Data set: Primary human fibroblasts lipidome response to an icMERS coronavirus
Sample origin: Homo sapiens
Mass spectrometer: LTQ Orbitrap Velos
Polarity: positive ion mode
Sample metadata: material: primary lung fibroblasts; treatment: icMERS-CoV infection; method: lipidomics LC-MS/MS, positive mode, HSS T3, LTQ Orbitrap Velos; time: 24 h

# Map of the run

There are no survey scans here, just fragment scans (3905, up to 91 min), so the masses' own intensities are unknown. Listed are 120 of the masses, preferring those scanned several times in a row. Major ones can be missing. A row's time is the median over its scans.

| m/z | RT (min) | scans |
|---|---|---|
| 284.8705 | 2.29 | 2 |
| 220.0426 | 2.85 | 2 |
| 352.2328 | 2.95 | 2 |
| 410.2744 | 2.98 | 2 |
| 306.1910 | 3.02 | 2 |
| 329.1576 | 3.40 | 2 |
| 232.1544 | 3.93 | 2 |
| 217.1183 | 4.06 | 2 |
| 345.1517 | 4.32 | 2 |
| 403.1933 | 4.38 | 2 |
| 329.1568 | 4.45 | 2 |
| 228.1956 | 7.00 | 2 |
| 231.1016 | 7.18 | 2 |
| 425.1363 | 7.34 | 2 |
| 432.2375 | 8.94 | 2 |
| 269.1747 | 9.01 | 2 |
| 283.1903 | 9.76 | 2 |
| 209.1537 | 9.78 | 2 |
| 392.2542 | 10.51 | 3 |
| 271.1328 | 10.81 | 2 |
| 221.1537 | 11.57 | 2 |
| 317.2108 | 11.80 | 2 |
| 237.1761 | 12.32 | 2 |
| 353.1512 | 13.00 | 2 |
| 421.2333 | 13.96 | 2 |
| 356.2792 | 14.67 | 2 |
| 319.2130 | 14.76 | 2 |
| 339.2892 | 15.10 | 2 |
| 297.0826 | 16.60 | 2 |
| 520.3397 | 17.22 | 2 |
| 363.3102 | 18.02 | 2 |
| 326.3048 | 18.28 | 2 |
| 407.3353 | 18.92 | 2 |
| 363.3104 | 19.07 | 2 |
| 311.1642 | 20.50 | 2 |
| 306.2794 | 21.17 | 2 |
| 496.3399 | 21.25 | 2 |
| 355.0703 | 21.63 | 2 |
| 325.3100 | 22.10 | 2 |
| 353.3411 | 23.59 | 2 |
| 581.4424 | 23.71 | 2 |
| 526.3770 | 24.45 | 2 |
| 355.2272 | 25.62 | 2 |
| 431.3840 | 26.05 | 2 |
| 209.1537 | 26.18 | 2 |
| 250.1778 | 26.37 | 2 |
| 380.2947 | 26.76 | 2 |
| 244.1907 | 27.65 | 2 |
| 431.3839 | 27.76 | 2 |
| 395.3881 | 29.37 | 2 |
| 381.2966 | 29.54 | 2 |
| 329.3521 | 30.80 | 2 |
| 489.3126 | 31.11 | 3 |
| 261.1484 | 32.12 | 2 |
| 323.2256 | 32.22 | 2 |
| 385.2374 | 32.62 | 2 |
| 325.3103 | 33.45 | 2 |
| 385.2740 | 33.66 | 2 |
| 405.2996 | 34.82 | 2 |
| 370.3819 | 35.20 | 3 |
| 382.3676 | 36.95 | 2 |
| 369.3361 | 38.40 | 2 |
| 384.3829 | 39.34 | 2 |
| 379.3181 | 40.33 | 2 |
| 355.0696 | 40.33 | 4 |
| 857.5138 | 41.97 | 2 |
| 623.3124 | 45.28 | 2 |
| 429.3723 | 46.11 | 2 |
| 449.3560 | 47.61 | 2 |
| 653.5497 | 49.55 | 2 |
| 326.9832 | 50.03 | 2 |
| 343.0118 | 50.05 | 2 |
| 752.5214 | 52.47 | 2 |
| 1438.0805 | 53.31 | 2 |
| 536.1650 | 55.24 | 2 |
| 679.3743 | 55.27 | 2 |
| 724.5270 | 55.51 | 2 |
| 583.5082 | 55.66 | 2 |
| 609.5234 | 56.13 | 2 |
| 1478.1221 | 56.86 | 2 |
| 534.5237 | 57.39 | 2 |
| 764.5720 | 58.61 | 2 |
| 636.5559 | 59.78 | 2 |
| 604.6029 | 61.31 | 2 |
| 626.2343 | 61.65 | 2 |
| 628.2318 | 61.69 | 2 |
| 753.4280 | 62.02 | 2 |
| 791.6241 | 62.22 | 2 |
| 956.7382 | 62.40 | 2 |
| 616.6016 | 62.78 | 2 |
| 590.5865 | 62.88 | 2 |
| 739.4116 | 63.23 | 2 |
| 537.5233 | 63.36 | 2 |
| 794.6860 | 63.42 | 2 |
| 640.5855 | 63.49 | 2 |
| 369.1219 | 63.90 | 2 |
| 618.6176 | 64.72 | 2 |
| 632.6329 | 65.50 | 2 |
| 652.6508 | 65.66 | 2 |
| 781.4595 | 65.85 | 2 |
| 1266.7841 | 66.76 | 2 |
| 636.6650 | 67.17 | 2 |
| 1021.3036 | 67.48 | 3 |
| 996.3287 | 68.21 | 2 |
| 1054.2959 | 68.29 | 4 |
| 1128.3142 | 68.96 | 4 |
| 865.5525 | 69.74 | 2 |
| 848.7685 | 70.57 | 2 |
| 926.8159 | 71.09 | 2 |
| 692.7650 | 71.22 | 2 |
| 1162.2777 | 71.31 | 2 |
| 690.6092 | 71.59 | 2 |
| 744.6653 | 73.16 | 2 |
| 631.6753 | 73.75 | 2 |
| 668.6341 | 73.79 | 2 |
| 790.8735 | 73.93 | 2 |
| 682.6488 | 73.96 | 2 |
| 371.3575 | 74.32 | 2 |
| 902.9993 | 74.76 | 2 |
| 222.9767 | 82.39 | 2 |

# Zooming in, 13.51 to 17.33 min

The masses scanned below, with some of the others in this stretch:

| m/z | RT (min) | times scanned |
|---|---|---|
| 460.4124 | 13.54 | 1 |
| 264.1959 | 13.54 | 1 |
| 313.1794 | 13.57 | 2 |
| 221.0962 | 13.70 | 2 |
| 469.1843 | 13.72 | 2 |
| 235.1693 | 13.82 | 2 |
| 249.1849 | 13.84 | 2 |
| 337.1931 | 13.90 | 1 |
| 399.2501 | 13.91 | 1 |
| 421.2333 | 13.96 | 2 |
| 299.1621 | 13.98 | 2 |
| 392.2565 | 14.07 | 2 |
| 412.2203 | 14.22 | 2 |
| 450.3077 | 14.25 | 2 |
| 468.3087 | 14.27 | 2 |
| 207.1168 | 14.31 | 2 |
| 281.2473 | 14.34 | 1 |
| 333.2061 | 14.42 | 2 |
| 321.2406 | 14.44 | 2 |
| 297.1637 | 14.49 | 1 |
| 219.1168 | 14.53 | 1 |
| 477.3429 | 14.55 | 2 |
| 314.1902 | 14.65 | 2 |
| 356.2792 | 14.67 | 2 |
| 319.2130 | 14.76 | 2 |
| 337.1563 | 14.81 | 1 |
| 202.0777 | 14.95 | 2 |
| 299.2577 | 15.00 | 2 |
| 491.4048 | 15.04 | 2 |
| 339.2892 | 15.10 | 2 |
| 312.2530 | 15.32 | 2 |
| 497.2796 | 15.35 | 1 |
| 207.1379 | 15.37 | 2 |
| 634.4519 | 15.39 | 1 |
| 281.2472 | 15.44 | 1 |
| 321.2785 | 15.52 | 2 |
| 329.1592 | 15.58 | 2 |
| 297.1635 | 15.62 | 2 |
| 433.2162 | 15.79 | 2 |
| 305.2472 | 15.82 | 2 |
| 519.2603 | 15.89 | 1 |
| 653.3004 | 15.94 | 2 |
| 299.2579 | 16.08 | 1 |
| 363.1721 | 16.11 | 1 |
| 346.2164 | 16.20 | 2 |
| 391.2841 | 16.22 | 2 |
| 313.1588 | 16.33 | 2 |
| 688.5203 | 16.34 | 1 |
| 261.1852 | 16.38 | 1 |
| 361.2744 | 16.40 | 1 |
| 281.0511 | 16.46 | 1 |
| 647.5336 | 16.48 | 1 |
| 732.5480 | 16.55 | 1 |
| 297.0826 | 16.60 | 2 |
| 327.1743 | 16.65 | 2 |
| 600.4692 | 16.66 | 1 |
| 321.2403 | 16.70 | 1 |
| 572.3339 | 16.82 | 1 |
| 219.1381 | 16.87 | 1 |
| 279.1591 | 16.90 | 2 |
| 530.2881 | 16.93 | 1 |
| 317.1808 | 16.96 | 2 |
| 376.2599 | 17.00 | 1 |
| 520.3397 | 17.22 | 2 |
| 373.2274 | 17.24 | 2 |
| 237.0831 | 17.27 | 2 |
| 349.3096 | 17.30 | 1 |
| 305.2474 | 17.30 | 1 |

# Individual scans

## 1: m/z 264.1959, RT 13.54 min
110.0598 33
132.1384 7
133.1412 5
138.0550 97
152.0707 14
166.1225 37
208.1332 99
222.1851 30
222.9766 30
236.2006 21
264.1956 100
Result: C16H26NO2+; most likely C16H25NO2 as [M+H]+. No structure assigned.
Peak assignments: 110.0598: C6H8NO+; 132.1384: C7H18NO+; 138.0550: C7H8NO2+; 152.0707: C8H10NO2+; 166.1225: C10H16NO+; 208.1332: C12H18NO2+; 222.1851: C14H24NO+; 236.2006: C15H26NO+; 264.1956: C16H26NO2+ precursor
Candidates for C16H25NO2 [M+H]+, with the chance of each: N-(3,5-ditert-butyl-2-hydroxyphenyl)acetamide, CC(=O)Nc1cc(C(C)(C)C)cc(C(C)(C)C)c1O 10%; N-(3,5-ditert-butyl-4-hydroxyphenyl)acetamide, CC(=O)Nc1cc(C(C)(C)C)c(O)c(C(C)(C)C)c1 9%; something else 81%

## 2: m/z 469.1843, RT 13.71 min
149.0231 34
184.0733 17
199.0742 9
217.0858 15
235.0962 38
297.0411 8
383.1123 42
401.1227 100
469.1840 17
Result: Ion formula probably C26H29O8+.
Peak assignments: 149.0231: C8H5O3+; 217.0858: C13H13O3+; 235.0962: C13H15O4+; 383.1123: C21H19O7+; 401.1227: C21H21O8+; 469.1840: C26H29O8+ precursor
Candidates for C26H28O8 [M+H]+, with the chance of each: CC1(C)COC(=O)c2ccc(cc2)C(=O)OCC(C)(C)COC(=O)c2ccc(cc2)C(=O)OC1 27%; CC1(C)COC(=O)c2cccc(c2)C(=O)OCC(C)(C)COC(=O)c2cccc(c2)C(=O)OC1 18%; CC1(C)COC(=O)c2ccccc2C(=O)OCC(C)(C)COC(=O)c2ccccc2C(=O)OC1 11%; O=C1OCCCCCOC(=O)c2ccc(cc2)C(=O)OCCCCCOC(=O)c2ccc1cc2 9%; something else 35%

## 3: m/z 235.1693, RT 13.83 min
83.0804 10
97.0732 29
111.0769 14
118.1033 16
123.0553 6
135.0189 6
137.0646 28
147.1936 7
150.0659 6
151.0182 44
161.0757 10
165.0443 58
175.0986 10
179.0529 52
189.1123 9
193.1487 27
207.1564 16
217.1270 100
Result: The ion is C15H23O2+. This scan alone may not settle the call. Much of the strong signal is not assigned to this ion.

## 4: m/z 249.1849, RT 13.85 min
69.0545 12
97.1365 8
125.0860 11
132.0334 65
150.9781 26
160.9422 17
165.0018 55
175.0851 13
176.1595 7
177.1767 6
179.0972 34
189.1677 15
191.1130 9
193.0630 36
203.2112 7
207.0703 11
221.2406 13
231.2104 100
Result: The ion is C16H25O2+. This scan alone may not settle the call. Much of the strong signal is not assigned to this ion.

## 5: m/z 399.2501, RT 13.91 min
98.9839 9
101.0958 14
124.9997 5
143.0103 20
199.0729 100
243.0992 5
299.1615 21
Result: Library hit: Tri(butoxyethyl)phosphate; C18H39O7P; [M+H]+; CCCCOCCOP(=O)(OCCOCCCC)OCCOCCCC. No standard was run, so an isomer is possible.
Peak assignments: 98.9839: H4O4P+; 101.0958: C6H13O+ (*CCOCCCC); 124.9997: C2H6O4P+; 143.0103: C2H8O5P+; 199.0729: C6H16O5P+; 243.0992: C8H20O6P+; 299.1615: C12H28O6P+ (*OP(=O)(OCCOCCCC)OCCOCCCC)

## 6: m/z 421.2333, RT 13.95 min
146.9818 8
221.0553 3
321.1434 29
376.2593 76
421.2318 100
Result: Appears at about the same time as scan 5, and the two masses fit one molecule, C18H39O7P, as [M+H]+ there and [M+Na]+ here. That would make the ion C18H39NaO7P+.

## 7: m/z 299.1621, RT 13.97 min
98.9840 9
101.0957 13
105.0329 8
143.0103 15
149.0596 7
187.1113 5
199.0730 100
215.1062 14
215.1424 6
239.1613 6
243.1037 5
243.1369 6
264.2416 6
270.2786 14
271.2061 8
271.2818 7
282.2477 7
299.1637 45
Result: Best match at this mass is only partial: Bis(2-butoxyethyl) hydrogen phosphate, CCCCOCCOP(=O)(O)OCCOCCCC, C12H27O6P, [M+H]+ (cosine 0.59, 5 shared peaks). Formula candidates: C12H28O6P+ 0.16.

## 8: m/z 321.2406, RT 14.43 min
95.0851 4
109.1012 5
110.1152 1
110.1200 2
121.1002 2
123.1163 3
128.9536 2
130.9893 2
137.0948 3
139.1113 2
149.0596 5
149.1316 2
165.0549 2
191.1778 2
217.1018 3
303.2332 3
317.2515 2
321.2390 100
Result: Ion formula probably C18H34NaO3+. This scan alone may not settle the call.

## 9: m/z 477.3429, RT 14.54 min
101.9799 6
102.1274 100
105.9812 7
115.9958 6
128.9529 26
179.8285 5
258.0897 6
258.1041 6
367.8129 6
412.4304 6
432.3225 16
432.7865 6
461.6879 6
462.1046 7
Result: Mass differences fit CH3NO to 432.3225. By mass alone: 102.1274 C6H16N+.

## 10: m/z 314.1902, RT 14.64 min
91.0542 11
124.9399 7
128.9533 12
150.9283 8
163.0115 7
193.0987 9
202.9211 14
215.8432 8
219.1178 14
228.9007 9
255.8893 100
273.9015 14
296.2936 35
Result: Ion formula probably C23H24N+. This ion alone may not settle the call.

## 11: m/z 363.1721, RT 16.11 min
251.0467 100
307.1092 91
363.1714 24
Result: Ion formula probably C20H28O4P+. Likely class: Organic phosphoric acids and derivatives.
Peak assignments: 251.0467: C12H12O4P+; 307.1092: C16H20O4P+; 363.1714: C20H28O4P+ precursor
Candidates for C20H27O4P [M+H]+, with the chance of each: 2-Ethylhexyl diphenyl phosphate, CCCCC(CC)COP(=O)(Oc1ccccc1)Oc1ccccc1 41%; bis(4-tert-butylphenyl) hydrogen phosphate, CC(C)(C)c1ccc(OP(=O)(O)Oc2ccc(C(C)(C)C)cc2)cc1 4%; something else 55%

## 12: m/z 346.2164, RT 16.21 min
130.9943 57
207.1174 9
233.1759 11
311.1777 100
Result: Ion formula probably C24H28NO+. This scan alone may not settle the call.

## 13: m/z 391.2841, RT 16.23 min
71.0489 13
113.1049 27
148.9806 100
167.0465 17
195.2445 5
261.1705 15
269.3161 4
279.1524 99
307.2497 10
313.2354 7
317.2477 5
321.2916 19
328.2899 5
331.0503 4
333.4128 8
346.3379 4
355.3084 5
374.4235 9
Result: C24H39O4+; most likely C24H38O4 as [M+H]+. No structure assigned. Much of the strong signal is not assigned to this ion.

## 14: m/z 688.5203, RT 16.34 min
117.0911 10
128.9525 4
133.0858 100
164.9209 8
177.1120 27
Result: By mass alone: 133.0858 C6H13O3+, 117.0911 C6H13O2+.

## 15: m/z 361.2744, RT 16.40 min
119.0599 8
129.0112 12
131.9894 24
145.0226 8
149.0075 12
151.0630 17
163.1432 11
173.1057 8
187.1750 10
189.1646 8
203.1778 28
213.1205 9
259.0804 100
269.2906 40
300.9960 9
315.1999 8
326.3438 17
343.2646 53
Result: Mass differences fit H2O to 343.2646. By mass alone: 119.0599 C7H7N2+.

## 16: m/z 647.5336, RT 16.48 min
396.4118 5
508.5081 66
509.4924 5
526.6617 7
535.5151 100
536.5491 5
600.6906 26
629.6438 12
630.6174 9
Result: Reads as inorganic or metal-containing ion.

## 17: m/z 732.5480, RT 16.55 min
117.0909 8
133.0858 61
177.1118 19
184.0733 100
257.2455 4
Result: By mass alone: 133.0858 C6H13O3+, 117.0909 C6H13O2+.

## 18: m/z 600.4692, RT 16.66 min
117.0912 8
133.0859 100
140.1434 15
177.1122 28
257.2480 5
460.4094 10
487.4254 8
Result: [M+NH4]+ of C30H62O10; a weak lead is Polidocanol, CCCCCCCCCCCCOCCOCCOCCOCCOCCOCCOCCOCCOCCO or something close to it.
Peak assignments: 117.0912: C6H13O2+; 133.0859: C6H13O3+; 177.1122: C8H17O4+; 257.2480: C16H33O2+

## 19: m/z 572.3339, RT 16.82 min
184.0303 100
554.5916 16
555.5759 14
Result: Formula candidates: C29H51NO8P+ 0.15.

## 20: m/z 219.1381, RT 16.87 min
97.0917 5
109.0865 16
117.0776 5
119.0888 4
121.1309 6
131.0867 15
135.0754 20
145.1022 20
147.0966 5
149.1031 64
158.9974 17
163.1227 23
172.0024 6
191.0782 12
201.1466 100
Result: The ion is C14H19O2+. This scan alone may not settle the call. Much of the strong signal is not assigned to this ion.

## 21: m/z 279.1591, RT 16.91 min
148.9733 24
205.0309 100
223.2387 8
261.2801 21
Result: The ion is C16H23O4+. This scan alone may not settle the call. Much of the strong signal is not assigned to this ion.

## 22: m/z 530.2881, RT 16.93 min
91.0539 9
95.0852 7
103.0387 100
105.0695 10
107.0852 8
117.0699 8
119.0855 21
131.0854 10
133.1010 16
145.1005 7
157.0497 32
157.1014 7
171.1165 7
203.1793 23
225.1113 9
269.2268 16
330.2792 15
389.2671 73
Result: C26H45NO8P+; most likely C26H44NO8P as [M+H]+. No structure assigned. Likely class: Glycerophospholipids.
Peak assignments: 91.0539: C7H7+; 95.0852: C7H11+; 103.0387: C4H7O3+; 105.0695: C8H9+; 107.0852: C8H11+; 117.0699: C9H9+; 119.0855: C9H11+; 131.0854: C10H11+; 133.1010: C10H13+; 145.1005: C11H13+; 157.0497: C7H9O4+; 157.1014: C12H13+; 171.1165: C13H15+; 203.1793: C15H23+; 225.1113: C12H17O4+; 269.2268: C20H29+; 330.2792: C22H36NO+; 389.2671: C24H37O4+
Candidates for C26H44NO8P [M+H]+, with the chance of each: CCCCCC=CCC=CCC=CCC=CCCCC(=O)OCC(COP(=O)(O)OCCN)OC=O (in silico) 7%; CCCCCC=CCC=CCC=CCC=CCCCC(=O)OC(COC=O)COP(=O)(O)OCCN (in silico) 6%; something else 87%

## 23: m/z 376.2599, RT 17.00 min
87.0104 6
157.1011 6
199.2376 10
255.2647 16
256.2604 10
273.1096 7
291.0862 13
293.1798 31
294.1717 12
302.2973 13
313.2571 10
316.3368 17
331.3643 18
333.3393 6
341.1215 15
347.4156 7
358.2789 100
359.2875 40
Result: Ion formula probably C21H34N3O3+. This scan alone may not settle the call.

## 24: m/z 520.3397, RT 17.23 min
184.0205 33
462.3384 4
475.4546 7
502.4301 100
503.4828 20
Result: The ion is C26H51NO7P+. This scan alone may not settle the call. Much of the strong signal is not assigned to this ion.

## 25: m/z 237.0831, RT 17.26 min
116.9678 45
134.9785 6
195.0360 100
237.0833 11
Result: Reads as inorganic or metal-containing ion.

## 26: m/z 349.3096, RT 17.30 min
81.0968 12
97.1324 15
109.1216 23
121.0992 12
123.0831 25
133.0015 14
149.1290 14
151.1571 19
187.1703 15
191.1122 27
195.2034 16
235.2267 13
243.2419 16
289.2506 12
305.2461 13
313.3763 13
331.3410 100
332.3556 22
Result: The ion is C23H41O2+. This scan alone may not settle the call. Much of the strong signal is not assigned to this ion.

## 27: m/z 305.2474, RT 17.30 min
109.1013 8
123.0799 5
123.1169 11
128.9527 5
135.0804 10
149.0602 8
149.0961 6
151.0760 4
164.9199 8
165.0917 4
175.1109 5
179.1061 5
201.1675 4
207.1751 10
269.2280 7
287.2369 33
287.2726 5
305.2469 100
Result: The ion is C20H33O2+.
Peak assignments: 109.1013: C8H13+; 123.0799: C8H11O+; 123.1169: C9H15+; 135.0804: C9H11O+; 149.0602: C9H9O2+; 149.0961: C10H13O+; 151.0760: C9H11O2+; 165.0917: C10H13O2+; 175.1109: C12H15O+; 179.1061: C11H15O2+; 207.1751: C14H23O+; 287.2369: C20H31O+; 305.2469: C20H33O2+ precursor
Candidates, with the chance of each: CC1(C)CCCC2(C)C1C(O)CC13CC(CCC12)C(O)(CO)C3 as [M+H-H2O]+ 6%; CC1(C)C(O)CCC2(C)C3CCC4CC3(CCC12)CC4(O)CO as [M+H-H2O]+ 5%; CC1C(=O)C23CCC4C(C)(C)CCCC4(C)C2C(O)CC1C3 as [M+H]+ 4%; something else 85%

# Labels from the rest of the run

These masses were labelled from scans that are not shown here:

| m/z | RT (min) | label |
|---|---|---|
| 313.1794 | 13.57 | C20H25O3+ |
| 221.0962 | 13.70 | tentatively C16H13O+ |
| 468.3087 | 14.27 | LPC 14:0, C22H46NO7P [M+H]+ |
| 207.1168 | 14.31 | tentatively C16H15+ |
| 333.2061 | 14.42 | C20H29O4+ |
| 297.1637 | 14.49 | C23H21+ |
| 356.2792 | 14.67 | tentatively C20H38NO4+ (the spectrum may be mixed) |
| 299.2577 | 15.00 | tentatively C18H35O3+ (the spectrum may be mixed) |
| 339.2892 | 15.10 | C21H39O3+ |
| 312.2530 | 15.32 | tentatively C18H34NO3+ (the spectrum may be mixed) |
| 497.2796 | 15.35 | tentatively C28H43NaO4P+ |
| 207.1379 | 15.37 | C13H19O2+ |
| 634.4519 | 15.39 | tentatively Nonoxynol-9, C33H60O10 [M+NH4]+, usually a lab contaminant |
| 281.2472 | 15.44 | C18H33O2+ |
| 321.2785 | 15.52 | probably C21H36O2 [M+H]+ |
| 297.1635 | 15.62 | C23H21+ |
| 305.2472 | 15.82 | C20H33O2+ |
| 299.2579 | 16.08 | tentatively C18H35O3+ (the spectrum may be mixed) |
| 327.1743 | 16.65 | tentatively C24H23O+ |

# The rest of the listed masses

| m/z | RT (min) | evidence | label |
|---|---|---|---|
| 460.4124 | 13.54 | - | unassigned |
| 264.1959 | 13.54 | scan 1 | probably C16H25NO2 [M+H]+ |
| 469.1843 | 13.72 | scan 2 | tentatively C26H29O8+ |
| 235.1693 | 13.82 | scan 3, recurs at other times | probably C15H23O2+ (the spectrum may be mixed) (perhaps background, or a peak's tail) |
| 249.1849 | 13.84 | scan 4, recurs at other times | probably C16H25O2+ (the spectrum may be mixed) (perhaps background, or a peak's tail) |
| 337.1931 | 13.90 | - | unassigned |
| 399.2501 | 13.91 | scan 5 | putatively Tri(butoxyethyl)phosphate, C18H39O7P [M+H]+, usually a lab contaminant |
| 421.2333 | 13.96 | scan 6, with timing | probably [M+Na]+ of the molecule that gives 399.2501 (putatively Tri(butoxyethyl)phosphate), usually a lab contaminant |
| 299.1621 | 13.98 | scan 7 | unassigned |
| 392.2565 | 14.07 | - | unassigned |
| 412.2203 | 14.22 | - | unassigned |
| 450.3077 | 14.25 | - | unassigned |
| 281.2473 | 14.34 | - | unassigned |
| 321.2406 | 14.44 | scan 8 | tentatively C18H34NaO3+ |
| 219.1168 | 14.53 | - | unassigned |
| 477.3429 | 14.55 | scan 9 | unassigned |
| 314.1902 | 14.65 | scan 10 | tentatively C23H24N+ |
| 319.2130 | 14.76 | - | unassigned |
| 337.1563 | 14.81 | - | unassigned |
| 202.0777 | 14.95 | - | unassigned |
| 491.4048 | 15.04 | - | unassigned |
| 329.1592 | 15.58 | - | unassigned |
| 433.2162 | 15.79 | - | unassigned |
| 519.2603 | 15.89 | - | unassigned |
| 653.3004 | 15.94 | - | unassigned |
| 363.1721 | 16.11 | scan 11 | tentatively C20H28O4P+ |
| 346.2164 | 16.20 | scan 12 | tentatively C24H28NO+ |
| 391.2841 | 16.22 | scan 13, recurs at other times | probably C24H38O4 [M+H]+ (the spectrum may be mixed) (perhaps background, or a peak's tail) |
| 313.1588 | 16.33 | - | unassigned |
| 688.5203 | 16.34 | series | probably an ethoxylated polymer, one of a series with steps of C2H4O |
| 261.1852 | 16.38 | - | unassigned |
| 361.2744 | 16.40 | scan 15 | unassigned |
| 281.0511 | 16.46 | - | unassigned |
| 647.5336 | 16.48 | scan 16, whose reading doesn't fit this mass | unassigned |
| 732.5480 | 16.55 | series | probably an ethoxylated polymer, one of a series with steps of C2H4O |
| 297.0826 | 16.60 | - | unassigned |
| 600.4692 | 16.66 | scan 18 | tentatively Polidocanol or an isomer, C30H62O10 [M+NH4]+, usually a lab contaminant |
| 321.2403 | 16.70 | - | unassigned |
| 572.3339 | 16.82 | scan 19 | unassigned |
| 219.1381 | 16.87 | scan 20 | probably C14H19O2+ (the spectrum may be mixed) |
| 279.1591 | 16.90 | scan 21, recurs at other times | probably C16H23O4+ (the spectrum may be mixed) (perhaps background, or a peak's tail) |
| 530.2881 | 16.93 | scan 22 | probably C26H44NO8P [M+H]+ |
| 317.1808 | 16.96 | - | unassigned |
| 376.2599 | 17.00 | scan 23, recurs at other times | tentatively C21H34N3O3+ (perhaps background, or a peak's tail) |
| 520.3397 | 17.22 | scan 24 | probably C26H51NO7P+ (the spectrum may be mixed) |
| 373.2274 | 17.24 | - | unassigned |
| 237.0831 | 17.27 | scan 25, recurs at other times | probably an inorganic or metal-containing ion (perhaps background, or a peak's tail) |
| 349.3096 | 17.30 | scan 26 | probably C23H41O2+ (the spectrum may be mixed) |
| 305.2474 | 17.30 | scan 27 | C20H33O2+ |

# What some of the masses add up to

- At 13.91 min, 2 masses probably come from one molecule, putatively Tri(butoxyethyl)phosphate (C18H39O7P), usually a lab contaminant: 399.2501 [M+H]+ and 421.2333 [M+Na]+.